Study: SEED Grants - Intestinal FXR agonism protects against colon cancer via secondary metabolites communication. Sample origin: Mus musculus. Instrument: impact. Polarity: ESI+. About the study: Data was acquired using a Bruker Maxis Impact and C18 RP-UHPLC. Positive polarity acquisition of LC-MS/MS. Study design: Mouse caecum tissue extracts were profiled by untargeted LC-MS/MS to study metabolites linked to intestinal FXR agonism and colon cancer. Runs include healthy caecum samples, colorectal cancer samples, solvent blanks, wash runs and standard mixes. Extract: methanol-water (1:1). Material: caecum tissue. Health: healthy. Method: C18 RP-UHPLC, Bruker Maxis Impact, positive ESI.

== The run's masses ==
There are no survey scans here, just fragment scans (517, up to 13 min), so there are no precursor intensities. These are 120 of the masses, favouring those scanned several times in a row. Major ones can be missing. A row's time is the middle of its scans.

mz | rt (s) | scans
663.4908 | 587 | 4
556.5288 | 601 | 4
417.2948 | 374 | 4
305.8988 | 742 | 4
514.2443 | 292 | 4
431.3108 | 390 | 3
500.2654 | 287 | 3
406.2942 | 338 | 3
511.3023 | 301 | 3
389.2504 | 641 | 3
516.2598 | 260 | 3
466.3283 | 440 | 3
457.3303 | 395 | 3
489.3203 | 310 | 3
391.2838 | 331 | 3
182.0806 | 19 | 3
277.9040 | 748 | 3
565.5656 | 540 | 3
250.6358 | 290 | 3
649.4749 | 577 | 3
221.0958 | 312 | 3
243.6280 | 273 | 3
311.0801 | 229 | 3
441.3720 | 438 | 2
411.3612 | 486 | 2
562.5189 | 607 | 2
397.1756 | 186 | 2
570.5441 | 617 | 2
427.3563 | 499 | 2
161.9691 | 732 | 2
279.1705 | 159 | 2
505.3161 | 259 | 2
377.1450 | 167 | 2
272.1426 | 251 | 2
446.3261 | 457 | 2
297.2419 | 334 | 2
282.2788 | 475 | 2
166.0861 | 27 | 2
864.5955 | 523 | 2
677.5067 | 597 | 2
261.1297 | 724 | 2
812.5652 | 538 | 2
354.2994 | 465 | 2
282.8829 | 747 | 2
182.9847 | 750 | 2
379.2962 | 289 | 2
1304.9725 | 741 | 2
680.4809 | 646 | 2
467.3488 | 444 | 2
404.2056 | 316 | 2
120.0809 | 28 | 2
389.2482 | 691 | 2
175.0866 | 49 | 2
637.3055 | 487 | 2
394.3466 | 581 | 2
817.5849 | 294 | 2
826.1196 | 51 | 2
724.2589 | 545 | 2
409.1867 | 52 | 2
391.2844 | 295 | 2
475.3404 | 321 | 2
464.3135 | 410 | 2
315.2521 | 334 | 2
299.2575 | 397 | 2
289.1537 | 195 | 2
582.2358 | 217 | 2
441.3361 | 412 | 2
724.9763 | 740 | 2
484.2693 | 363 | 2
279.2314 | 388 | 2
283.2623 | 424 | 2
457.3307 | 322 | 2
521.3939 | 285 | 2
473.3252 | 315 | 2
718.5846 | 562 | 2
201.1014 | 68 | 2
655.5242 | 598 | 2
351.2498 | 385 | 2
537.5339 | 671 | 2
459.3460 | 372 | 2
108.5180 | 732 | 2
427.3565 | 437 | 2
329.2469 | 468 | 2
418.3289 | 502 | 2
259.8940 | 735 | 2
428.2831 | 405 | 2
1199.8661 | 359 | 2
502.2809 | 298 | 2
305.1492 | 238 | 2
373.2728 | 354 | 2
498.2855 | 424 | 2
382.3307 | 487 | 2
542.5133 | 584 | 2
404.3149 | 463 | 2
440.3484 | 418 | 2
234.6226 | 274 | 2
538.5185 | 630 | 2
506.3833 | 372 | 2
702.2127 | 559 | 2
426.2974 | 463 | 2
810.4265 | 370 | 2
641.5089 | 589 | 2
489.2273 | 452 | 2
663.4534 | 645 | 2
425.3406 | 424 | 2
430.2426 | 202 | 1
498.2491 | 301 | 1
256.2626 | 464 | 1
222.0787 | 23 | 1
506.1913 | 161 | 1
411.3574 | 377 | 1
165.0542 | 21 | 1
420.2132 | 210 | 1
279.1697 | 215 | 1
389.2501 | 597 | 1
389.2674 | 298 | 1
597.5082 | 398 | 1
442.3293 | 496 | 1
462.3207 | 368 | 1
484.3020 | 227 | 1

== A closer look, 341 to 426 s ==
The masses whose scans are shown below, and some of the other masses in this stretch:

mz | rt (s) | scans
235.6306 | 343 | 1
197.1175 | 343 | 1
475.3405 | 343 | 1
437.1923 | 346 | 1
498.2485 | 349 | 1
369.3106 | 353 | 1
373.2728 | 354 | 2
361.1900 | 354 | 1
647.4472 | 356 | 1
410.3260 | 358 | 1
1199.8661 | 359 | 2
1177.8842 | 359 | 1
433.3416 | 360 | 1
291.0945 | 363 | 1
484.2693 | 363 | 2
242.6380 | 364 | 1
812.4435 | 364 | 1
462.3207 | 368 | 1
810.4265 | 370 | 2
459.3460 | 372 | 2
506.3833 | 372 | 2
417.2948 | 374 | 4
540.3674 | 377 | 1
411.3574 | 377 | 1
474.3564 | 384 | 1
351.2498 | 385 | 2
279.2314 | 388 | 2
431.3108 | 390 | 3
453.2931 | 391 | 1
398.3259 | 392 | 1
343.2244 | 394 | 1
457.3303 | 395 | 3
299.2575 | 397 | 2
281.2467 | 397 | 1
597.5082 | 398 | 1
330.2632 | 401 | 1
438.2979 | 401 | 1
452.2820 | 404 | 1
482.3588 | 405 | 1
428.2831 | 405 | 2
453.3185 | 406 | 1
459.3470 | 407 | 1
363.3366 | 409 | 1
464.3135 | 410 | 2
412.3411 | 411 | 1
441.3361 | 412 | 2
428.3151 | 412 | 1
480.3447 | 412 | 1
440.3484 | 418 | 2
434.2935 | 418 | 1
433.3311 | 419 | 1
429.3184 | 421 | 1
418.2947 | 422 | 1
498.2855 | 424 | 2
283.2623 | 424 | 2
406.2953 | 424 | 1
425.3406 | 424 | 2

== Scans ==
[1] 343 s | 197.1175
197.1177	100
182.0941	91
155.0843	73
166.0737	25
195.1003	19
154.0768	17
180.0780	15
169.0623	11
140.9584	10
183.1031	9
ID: The ion is C11H17O3+. May be an in-source fragment.

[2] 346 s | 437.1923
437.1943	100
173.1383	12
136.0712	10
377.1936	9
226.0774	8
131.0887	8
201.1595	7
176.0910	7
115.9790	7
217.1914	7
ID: Ion formula probably C24H30NaO6+. A better scan would help confirm this.

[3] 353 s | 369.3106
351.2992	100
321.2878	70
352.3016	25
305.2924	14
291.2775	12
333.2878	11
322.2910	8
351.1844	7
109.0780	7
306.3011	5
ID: Ion formula probably C21H41N2O3+. A better scan would help confirm this.

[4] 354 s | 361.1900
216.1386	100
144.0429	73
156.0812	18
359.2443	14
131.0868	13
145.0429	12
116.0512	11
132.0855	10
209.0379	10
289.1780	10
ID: Ion formula probably C23H25N2O2+.

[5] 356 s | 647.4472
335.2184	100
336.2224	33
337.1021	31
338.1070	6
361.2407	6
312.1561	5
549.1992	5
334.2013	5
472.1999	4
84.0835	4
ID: Ion formula probably C36H64NaO8+. (p = 0.79). Class: Carboxylic acids and derivatives.
Annotated peaks: 335.2184 C18H32NaO4+

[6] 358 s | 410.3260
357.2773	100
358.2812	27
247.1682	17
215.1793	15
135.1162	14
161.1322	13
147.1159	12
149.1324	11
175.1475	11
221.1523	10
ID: The ion is C24H44NO4+. (p = 0.99). Class: Steroids and steroid derivatives.
Annotated peaks: 357.2773 C24H37O2+ | 221.1523 C14H21O2+ | 215.1793 C16H23+ | 175.1475 C13H19+ | 161.1322 C12H17+ | 149.1324 C11H17+ | 147.1159 C11H15+ | 135.1162 C10H15+

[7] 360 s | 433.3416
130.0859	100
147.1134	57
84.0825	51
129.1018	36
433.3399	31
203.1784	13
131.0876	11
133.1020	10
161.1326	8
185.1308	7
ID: [M+H]+ of FA 20:4 amide of lysine, C26H44N2O3; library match, given at the level the spectrum supports. Belongs to N-acyl amide.
Annotated peaks: 433.3399 precursor | 203.1784 C15H23+ | 161.1326 C12H17+ | 147.1134 C6H15N2O2+ | 130.0859 C6H12NO2+ | 129.1018 C6H13N2O+

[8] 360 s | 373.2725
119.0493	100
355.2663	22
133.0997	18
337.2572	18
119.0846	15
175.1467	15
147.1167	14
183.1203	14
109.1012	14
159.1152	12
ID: The ion is C24H37O3+. (p = 0.99). Class: Steroids and steroid derivatives.
Annotated peaks: 147.1167 C11H15+ | 119.0846 C9H11+ | 119.0493 C8H7O+ | 109.1012 C8H13+

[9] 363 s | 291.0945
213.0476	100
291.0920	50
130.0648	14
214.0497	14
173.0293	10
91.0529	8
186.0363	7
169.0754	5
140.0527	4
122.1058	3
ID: Likely formula C18H14N2S ([M+H]+, ion C18H15N2S+). (p = 0.95).
Annotated peaks: 291.0920 precursor | 213.0476 C12H9N2S+ | 186.0363 C11H8NS+ | 173.0293 C10H7NS+• | 169.0754 C11H9N2+ | 130.0648 C9H8N+
Possible structures for C18H14N2S [M+H]+ (probability): 2-benzyl-4-(1H-indol-3-yl)-1,3-thiazole, c1ccc(Cc2nc(-c3c[nH]c4ccccc34)cs2)cc1, p=0.44 | something else, p=0.56

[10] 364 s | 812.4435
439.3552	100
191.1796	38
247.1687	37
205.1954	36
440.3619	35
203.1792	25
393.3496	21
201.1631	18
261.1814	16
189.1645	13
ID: [M+NH4]+ of C41H62O15; a weak lead is Betavulgaroside IV, CC1(C)CCC2(C(=O)O)CCC3(C)C(=CCC4C5(C)CCC(OC6OC(C(=O)O)C(O)C(OC(OCC(=O)O)C(O)C(=O)O)C6O)C(C)(C)C5CCC43C)C2C1 or something close to it. (p = 0.51). Class: Prenol lipids.
Annotated peaks: 439.3552 C30H47O2+ | 393.3496 C29H45+ | 247.1687 C16H23O2+ | 205.1954 C15H25+ | 203.1792 C15H23+ | 201.1631 C15H21+ | 191.1796 C14H23+
Possible structures for C41H62O15 [M+NH4]+ (probability): Betavulgaroside IV, CC1(C)CCC2(C(=O)O)CCC3(C)C(=CCC4C5(C)CCC(OC6OC(C(=O)O)C(O)C(OC(OCC(=O)O)C(O)C(=O)O)C6O)C(C)(C)C5CCC43C)C2C1, p=0.43 | CC1C(OC2OC(C(=O)O)C(O)C(O)C2OC2OC(C(=O)O)C(O)C(O)C2O)CCC2(C)C1CCC1(C)C2CC=C2C3CC(C)(C(=O)O)CCC3(C)CCC21C, p=0.07 | something else, p=0.50

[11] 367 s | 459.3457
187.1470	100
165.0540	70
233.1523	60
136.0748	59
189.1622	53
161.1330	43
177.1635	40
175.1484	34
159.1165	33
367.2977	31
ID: The ion is C29H47O4+. (p = 0.99).
Annotated peaks: 367.2977 C26H39O+ | 233.1523 C15H21O2+ | 187.1470 C14H19+ | 177.1635 C13H21+ | 175.1484 C13H19+ | 165.0540 C9H9O3+ | 161.1330 C12H17+ | 159.1165 C12H15+

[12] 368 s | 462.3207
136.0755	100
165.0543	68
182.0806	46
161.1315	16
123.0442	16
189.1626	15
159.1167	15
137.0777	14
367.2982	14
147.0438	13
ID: Likely formula C27H43NO5 ([M+H]+, ion C27H44NO5+). (p = 0.91). Class: Carboxylic acids and derivatives.
Annotated peaks: 367.2982 C26H39O+ | 189.1626 C14H21+ | 182.0806 C9H12NO3+ | 165.0543 C9H9O3+ | 161.1315 C12H17+ | 159.1167 C12H15+ | 147.0438 C9H7O2+ | 136.0755 C8H10NO+ | 123.0442 C7H7O2+

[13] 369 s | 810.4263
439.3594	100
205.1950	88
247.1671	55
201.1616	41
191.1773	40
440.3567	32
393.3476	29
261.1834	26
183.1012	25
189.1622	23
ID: Ion formula probably C41H64NO15+. A better scan would help confirm this.

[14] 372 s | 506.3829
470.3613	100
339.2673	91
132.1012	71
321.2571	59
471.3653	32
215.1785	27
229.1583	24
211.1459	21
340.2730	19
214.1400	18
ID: Ion formula probably C30H52NO5+. This ion alone may not settle the call.

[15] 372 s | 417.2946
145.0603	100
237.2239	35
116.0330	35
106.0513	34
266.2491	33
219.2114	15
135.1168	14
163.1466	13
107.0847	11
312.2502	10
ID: Likely formula C21H40N2O6 ([M+H]+, ion C21H41N2O6+). A better scan would help confirm this. (p = 0.80).
Annotated peaks: 145.0603 C5H9N2O3+ | 135.1168 C10H15+ | 116.0330 C4H6NO3+ | 107.0847 C8H11+
Possible structures for C21H40N2O6 [M+H]+ (probability): CCCCCCCCCCCCCC(O)CC(=O)NCC(=O)NC(CO)C(=O)O (in silico), p=0.12 | CC(C)CCCCCCCCCCC(O)CC(=O)NCC(=O)NC(CO)C(=O)O (in silico), p=0.05 | something else, p=0.83

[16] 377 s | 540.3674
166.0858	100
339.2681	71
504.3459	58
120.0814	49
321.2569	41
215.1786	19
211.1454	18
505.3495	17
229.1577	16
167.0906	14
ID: Phe-DCA, C33H49NO5, [M+H]+, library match (level 2). SMILES CC(CCC(=O)NC(Cc1ccccc1)C(=O)O)C1CCC2C3CCC4CC(O)CCC4(C)C3CC(O)C12C The spectrum does not separate it from Phenylalanine conjugated chenodeoxycholic acid (CC(CCC(=O)NC(Cc1ccccc1)C(=O)O)C1CCC2C3C(O)CC4CC(O)CCC4(C)C3CCC12C).
Annotated peaks: 504.3459 C33H46NO3+ | 339.2681 C24H35O+ | 321.2569 C24H33+ | 229.1577 C16H21O+ | 215.1786 C16H23+ | 166.0858 C9H12NO2+ | 120.0814 C8H10N+

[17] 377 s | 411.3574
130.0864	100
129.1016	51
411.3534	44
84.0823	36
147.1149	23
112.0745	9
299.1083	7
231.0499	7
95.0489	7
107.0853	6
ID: Likely formula C24H46N2O3 ([M+H]+, ion C24H47N2O3+). (p = 0.72). Class: Carboxylic acids and derivatives. A better scan would help confirm this.
Annotated peaks: 411.3534 precursor | 130.0864 C6H12NO2+ | 129.1016 C6H13N2O+ | 107.0853 C8H11+ | 95.0489 C6H7O+

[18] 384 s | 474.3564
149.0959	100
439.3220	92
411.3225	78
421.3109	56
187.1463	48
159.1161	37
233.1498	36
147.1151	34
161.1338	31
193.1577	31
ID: The ion is C29H48NO4+. A better scan would help confirm this.

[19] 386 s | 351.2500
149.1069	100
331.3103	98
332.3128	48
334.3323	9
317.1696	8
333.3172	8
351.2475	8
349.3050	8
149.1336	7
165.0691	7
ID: The ion is C19H36NaO4+. This ion alone may not settle the call. Much of the strong signal is not assigned to this ion.

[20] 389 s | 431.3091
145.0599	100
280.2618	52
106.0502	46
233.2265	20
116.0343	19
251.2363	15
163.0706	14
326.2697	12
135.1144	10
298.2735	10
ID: [M+H]+ of C22H42N2O6; a weak lead is N-3-hydroxy-13-methyl-hexadecanoyl glycyl-serine, CC(C)CCCCCCCCCCCC(O)CC(=O)NCC(=O)NC(CO)C(=O)O or something close to it. (p = 0.65). Class: Carboxylic acids and derivatives.
Annotated peaks: 326.2697 C19H36NO3+ | 298.2735 C18H36NO2+ | 280.2618 C18H34NO+ | 251.2363 C17H31O+ | 233.2265 C17H29+ | 163.0706 C5H11N2O4+ | 145.0599 C5H9N2O3+ | 116.0343 C4H6NO3+ | 106.0502 C3H8NO3+

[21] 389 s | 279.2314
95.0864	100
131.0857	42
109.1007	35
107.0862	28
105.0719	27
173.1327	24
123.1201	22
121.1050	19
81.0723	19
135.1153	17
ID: The ion is C18H31O2+. A better scan would help confirm this.

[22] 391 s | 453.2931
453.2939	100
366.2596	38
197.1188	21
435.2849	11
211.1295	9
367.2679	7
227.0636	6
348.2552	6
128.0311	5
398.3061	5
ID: Appears at about the same time as scan 20, and the two masses fit one molecule, C22H42N2O6, as [M+H]+ there and [M+Na]+ here. [M+Na]+ of C22H42N2O6; a weak lead is N-3-hydroxy-13-methyl-hexadecanoyl glycyl-serine, CC(C)CCCCCCCCCCCC(O)CC(=O)NCC(=O)NC(CO)C(=O)O or something close to it. (p = 0.59). Class: Carboxylic acids and derivatives. This ion alone may not settle the call.
Annotated peaks: 453.2939 precursor | 366.2596 C19H37NNaO4+ | 227.0636 C7H12N2NaO5+ | 197.1188 C14H15N+• | 128.0311 C3H7NNaO3+

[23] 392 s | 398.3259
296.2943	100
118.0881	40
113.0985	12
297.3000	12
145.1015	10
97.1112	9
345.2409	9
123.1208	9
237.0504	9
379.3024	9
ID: The ion is C23H44NO4+. (p = 0.96).
Annotated peaks: 296.2943 C19H38NO+ | 145.1015 C11H13+

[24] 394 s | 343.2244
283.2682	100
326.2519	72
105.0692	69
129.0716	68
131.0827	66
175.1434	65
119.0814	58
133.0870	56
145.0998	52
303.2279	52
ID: Ion formula probably C20H32NaO3+. A better scan would help confirm this. Much of the strong signal is not assigned to this ion.

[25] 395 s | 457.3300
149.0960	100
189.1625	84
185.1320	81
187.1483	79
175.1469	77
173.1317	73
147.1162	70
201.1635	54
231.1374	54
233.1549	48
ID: Likely formula C29H44O4 ([M+H]+, ion C29H45O4+). (p = 0.84).
Annotated peaks: 231.1374 C15H19O2+ | 201.1635 C15H21+ | 189.1625 C14H21+ | 187.1483 C14H19+ | 185.1320 C14H17+ | 175.1469 C13H19+ | 173.1317 C13H17+ | 149.0960 C10H13O+ | 147.1162 C11H15+
Possible structures for C29H44O4 [M+H]+ (probability): 30-Norhederagenin, C=C1CCC2(C(=O)O)CCC3(C)C(=CCC4C5(C)CCC(O)C(C)(CO)C5CCC43C)C2C1, p=0.11 | CC(C)=CCCC1=C2C(CC3(C)C2CC(O)C2C4(C)CCC(O)C(C)C4CCC23C)OC1=O, p=0.04 | something else, p=0.85

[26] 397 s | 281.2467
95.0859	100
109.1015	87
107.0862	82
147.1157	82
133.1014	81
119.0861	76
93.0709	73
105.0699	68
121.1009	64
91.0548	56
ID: The ion is C18H33O2+. (p = 1.00). Class: Fatty Acyls.
Annotated peaks: 147.1157 C11H15+ | 133.1014 C10H13+ | 121.1009 C9H13+ | 119.0861 C9H11+ | 109.1015 C8H13+ | 107.0862 C8H11+ | 105.0699 C8H9+ | 95.0859 C7H11+ | 91.0548 C7H7+

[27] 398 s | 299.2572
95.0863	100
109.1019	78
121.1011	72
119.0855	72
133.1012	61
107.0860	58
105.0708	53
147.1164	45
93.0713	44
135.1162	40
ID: A weak lead: FA 18:1;O, C18H34O3, [M+H]+. (p = 0.51).
Annotated peaks: 147.1164 C11H15+ | 135.1162 C10H15+ | 133.1012 C10H13+ | 121.1011 C9H13+ | 119.0855 C9H11+ | 109.1019 C8H13+ | 107.0860 C8H11+ | 95.0863 C7H11+

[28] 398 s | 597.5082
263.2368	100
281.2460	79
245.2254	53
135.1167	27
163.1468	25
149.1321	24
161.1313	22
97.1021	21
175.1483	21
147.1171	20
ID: The ion is C36H69O6+. (p = 0.99). Class: Fatty Acyls.
Annotated peaks: 281.2460 C18H33O2+ | 263.2368 C18H31O+ | 245.2254 C18H29+ | 175.1483 C13H19+ | 161.1313 C12H17+ | 149.1321 C11H17+ | 147.1171 C11H15+ | 135.1167 C10H15+

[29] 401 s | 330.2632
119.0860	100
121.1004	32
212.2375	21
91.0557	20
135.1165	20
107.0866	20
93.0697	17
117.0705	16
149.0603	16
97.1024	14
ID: The ion is C18H36NO4+. (p = 0.99).
Annotated peaks: 212.2375 C14H30N+ | 149.0603 C9H9O2+ | 135.1165 C10H15+ | 121.1004 C9H13+ | 119.0860 C9H11+ | 117.0705 C9H9+ | 93.0697 C7H9+

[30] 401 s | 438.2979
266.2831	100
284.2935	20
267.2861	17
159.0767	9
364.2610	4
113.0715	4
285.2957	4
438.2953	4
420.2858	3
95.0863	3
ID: Likely formula C21H44NO6P ([M+H]+, ion C21H45NO6P+). (p = 0.96). Class: Glycerophospholipids.
Annotated peaks: 438.2953 precursor | 364.2610 C18H39NO4P+ | 284.2935 C18H38NO+ | 266.2831 C18H36N+

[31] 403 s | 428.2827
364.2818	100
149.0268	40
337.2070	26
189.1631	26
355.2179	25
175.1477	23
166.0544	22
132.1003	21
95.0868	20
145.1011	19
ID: The ion is C23H42NO4S+. A better scan would help confirm this.

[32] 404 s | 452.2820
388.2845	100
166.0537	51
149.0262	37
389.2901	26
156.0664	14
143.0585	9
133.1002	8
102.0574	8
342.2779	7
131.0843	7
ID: Likely formula C25H41NO4S ([M+H]+, ion C25H42NO4S+). (p = 0.97). Class: Carboxylic acids and derivatives.
Annotated peaks: 388.2845 C24H38NO3+ | 342.2779 C23H36NO+ | 166.0537 C5H12NO3S+ | 149.0262 C5H9O3S+ | 133.1002 C10H13+

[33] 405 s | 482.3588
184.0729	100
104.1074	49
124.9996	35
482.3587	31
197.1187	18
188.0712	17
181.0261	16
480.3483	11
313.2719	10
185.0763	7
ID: Probably LPC O-16:0, C24H52NO6P, as [M+H]+. (p = 0.71).
Annotated peaks: 482.3587 precursor | 313.2719 C19H37O3+ | 184.0729 C5H15NO4P+ | 181.0261 C5H10O5P+ | 124.9996 C2H6O4P+ | 104.1074 C5H14NO+

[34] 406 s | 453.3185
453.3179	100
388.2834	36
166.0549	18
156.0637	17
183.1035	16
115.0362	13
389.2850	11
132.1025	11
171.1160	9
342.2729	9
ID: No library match. No formula scored well. Small ions: 171.1160 C13H15+.

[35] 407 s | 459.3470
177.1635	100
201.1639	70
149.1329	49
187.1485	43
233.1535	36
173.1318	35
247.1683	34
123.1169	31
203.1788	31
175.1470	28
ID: Likely formula C29H46O4 ([M+H]+, ion C29H47O4+). (p = 0.96). Class: Prenol lipids.
Annotated peaks: 247.1683 C16H23O2+ | 233.1535 C15H21O2+ | 203.1788 C15H23+ | 201.1639 C15H21+ | 187.1485 C14H19+ | 177.1635 C13H21+ | 175.1470 C13H19+ | 173.1318 C13H17+ | 149.1329 C11H17+ | 123.1169 C9H15+

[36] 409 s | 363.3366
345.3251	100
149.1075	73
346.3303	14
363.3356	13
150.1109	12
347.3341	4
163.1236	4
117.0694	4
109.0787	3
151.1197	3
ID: Likely formula C23H42N2O ([M+H]+, ion C23H43N2O+). A better scan would help confirm this. (p = 0.85).
Annotated peaks: 363.3356 precursor | 345.3251 C23H41N2+ | 149.1075 C9H13N2+

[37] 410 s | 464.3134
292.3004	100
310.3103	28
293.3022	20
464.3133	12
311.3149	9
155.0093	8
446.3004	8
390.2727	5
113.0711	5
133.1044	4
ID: Likely formula C23H46NO6P ([M+H]+, ion C23H47NO6P+). (p = 0.94). Class: Glycerophospholipids.
Annotated peaks: 464.3133 precursor | 446.3004 C23H45NO5P+ | 310.3103 C20H40NO+ | 292.3004 C20H38N+ | 155.0093 C3H8O5P+
Possible structures for C23H46NO6P [M+H]+ (probability): CCCCCC=CCC=CCCCCCCCCNCCOP(=O)(O)OCC(O)CO (in silico), p=0.14 | something else, p=0.86

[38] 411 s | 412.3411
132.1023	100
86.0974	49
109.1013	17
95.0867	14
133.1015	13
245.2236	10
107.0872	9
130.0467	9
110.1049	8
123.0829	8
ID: Ion formula probably C24H46NO4+. This ion alone may not settle the call. (p = 0.76).
Annotated peaks: 133.1015 C10H13+ | 132.1023 C6H14NO2+ | 109.1013 C8H13+

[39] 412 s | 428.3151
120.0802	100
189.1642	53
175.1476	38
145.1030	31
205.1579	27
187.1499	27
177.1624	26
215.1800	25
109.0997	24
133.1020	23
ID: The ion is C27H42NO3+. (p = 0.97).
Annotated peaks: 215.1800 C16H23+ | 205.1579 C14H21O+ | 189.1642 C14H21+ | 175.1476 C13H19+ | 120.0802 C8H10N+

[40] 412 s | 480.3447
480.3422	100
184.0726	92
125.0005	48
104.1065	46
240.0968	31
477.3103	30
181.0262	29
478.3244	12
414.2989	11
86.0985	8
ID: Likely formula C24H50NO6P ([M+H]+, ion C24H51NO6P+). A better scan would help confirm this. (p = 0.78).
Annotated peaks: 480.3422 precursor | 414.2989 C19H45NO6P+ | 184.0726 C5H15NO4P+ | 181.0262 C5H10O5P+ | 125.0005 C2H6O4P+ | 104.1065 C5H14NO+
Possible structures for C24H50NO6P [M+H]+ (probability): CCCCCCCCCCCCCCC=COCC(CO)OP(=O)([O-])OCC[N+](C)(C)C, p=0.04 | something else, p=0.96

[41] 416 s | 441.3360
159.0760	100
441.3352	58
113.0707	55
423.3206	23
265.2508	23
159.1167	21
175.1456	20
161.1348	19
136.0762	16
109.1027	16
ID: Comes out with scan 35, and together they fit one molecule, C29H46O4, as [M+H]+ there and [M+H-H2O]+ here. So this ion is probably C29H45O3+.

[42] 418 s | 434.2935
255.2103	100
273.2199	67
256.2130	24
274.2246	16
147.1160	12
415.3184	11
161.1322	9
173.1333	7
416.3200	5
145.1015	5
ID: The ion is C22H44NO5S+. A better scan would help confirm this. (p = 0.93).
Annotated peaks: 273.2199 C19H29O+ | 255.2103 C19H27+ | 161.1322 C12H17+ | 147.1160 C11H15+ | 145.1015 C11H13+

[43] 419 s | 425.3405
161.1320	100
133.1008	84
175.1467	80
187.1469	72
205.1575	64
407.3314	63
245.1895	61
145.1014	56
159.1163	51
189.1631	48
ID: The ion is C29H45O2+. (p = 1.00).
Annotated peaks: 407.3314 C29H43O+ | 245.1895 C17H25O+ | 205.1575 C14H21O+ | 189.1631 C14H21+ | 187.1469 C14H19+ | 161.1320 C12H17+ | 159.1163 C12H15+ | 145.1014 C11H13+ | 133.1008 C10H13+

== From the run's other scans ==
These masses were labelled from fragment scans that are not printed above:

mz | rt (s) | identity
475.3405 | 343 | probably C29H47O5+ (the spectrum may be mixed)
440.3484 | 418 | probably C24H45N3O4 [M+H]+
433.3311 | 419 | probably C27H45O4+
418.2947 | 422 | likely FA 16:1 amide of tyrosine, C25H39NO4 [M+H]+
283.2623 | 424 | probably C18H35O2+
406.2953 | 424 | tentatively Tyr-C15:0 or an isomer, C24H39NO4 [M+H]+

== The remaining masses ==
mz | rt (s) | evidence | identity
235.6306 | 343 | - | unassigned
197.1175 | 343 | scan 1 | probably C11H17O3+
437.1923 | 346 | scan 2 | tentatively C24H30NaO6+
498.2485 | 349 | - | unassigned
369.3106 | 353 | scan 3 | tentatively C21H41N2O3+
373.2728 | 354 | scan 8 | C24H37O3+
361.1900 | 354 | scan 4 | tentatively C23H25N2O2+
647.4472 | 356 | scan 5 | tentatively C36H64NaO8+
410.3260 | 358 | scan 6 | C24H44NO4+
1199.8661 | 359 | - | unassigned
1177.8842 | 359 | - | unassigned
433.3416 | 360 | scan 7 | putatively FA 20:4 amide of lysine, C26H44N2O3 [M+H]+
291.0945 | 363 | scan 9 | probably C18H14N2S [M+H]+
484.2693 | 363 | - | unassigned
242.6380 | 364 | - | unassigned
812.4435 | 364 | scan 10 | tentatively Betavulgaroside IV or an isomer, C41H62O15 [M+NH4]+
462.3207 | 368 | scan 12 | probably C27H43NO5 [M+H]+
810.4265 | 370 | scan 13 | tentatively C41H64NO15+
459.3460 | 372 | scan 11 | C29H47O4+
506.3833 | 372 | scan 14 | tentatively C30H52NO5+
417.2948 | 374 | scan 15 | probably C21H40N2O6 [M+H]+
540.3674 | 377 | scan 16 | putatively Phe-DCA or an isomer, C33H49NO5 [M+H]+
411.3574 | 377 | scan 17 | probably C24H46N2O3 [M+H]+
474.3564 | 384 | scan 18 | probably C29H48NO4+
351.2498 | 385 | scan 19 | probably C19H36NaO4+ (the spectrum may be mixed)
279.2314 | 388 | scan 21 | probably C18H31O2+
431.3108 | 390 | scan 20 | tentatively N-3-hydroxy-13-methyl-hexadecanoyl glycyl-serine or an isomer, C22H42N2O6 [M+H]+
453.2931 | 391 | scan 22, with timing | probably [M+Na]+ of the molecule that gives 431.3108 (C22H42N2O6)
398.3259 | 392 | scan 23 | C23H44NO4+
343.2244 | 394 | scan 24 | tentatively C20H32NaO3+ (the spectrum may be mixed)
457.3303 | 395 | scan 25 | probably C29H44O4 [M+H]+
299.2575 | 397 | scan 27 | tentatively FA 18:1;O, C18H34O3 [M+H]+
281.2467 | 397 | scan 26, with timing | probably [M+H-H2O]+ of the molecule that gives 299.2575 (tentatively FA 18:1;O)
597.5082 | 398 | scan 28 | C36H69O6+
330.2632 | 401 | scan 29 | C18H36NO4+
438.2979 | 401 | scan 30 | probably C21H44NO6P [M+H]+
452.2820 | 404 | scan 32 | probably C25H41NO4S [M+H]+
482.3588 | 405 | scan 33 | likely LPC O-16:0, C24H52NO6P [M+H]+
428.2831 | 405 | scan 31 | probably C23H42NO4S+
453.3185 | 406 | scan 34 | unassigned
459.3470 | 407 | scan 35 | probably C29H46O4 [M+H]+
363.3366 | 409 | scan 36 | probably C23H42N2O [M+H]+
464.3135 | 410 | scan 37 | probably C23H46NO6P [M+H]+
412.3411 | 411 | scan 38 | tentatively C24H46NO4+
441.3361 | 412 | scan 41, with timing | probably [M+H-H2O]+ of the molecule that gives 459.3470 (C29H46O4)
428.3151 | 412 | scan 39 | C27H42NO3+
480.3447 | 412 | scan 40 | probably C24H50NO6P [M+H]+
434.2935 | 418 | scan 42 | probably C22H44NO5S+
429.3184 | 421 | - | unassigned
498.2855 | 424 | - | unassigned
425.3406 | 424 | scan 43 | C29H45O2+

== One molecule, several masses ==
- At 390 s, 2 masses probably come from one molecule, tentatively N-3-hydroxy-13-methyl-hexadecanoyl glycyl-serine or an isomer (C22H42N2O6): 431.3108 [M+H]+ and 453.2931 [M+Na]+.
- At 397 s, 2 masses probably come from one molecule, tentatively FA 18:1;O (C18H34O3): 299.2575 [M+H]+ and 281.2467 [M+H-H2O]+.
- At 407 s, 2 masses probably come from one molecule, C29H46O4: 459.3470 [M+H]+ and 441.3361 [M+H-H2O]+.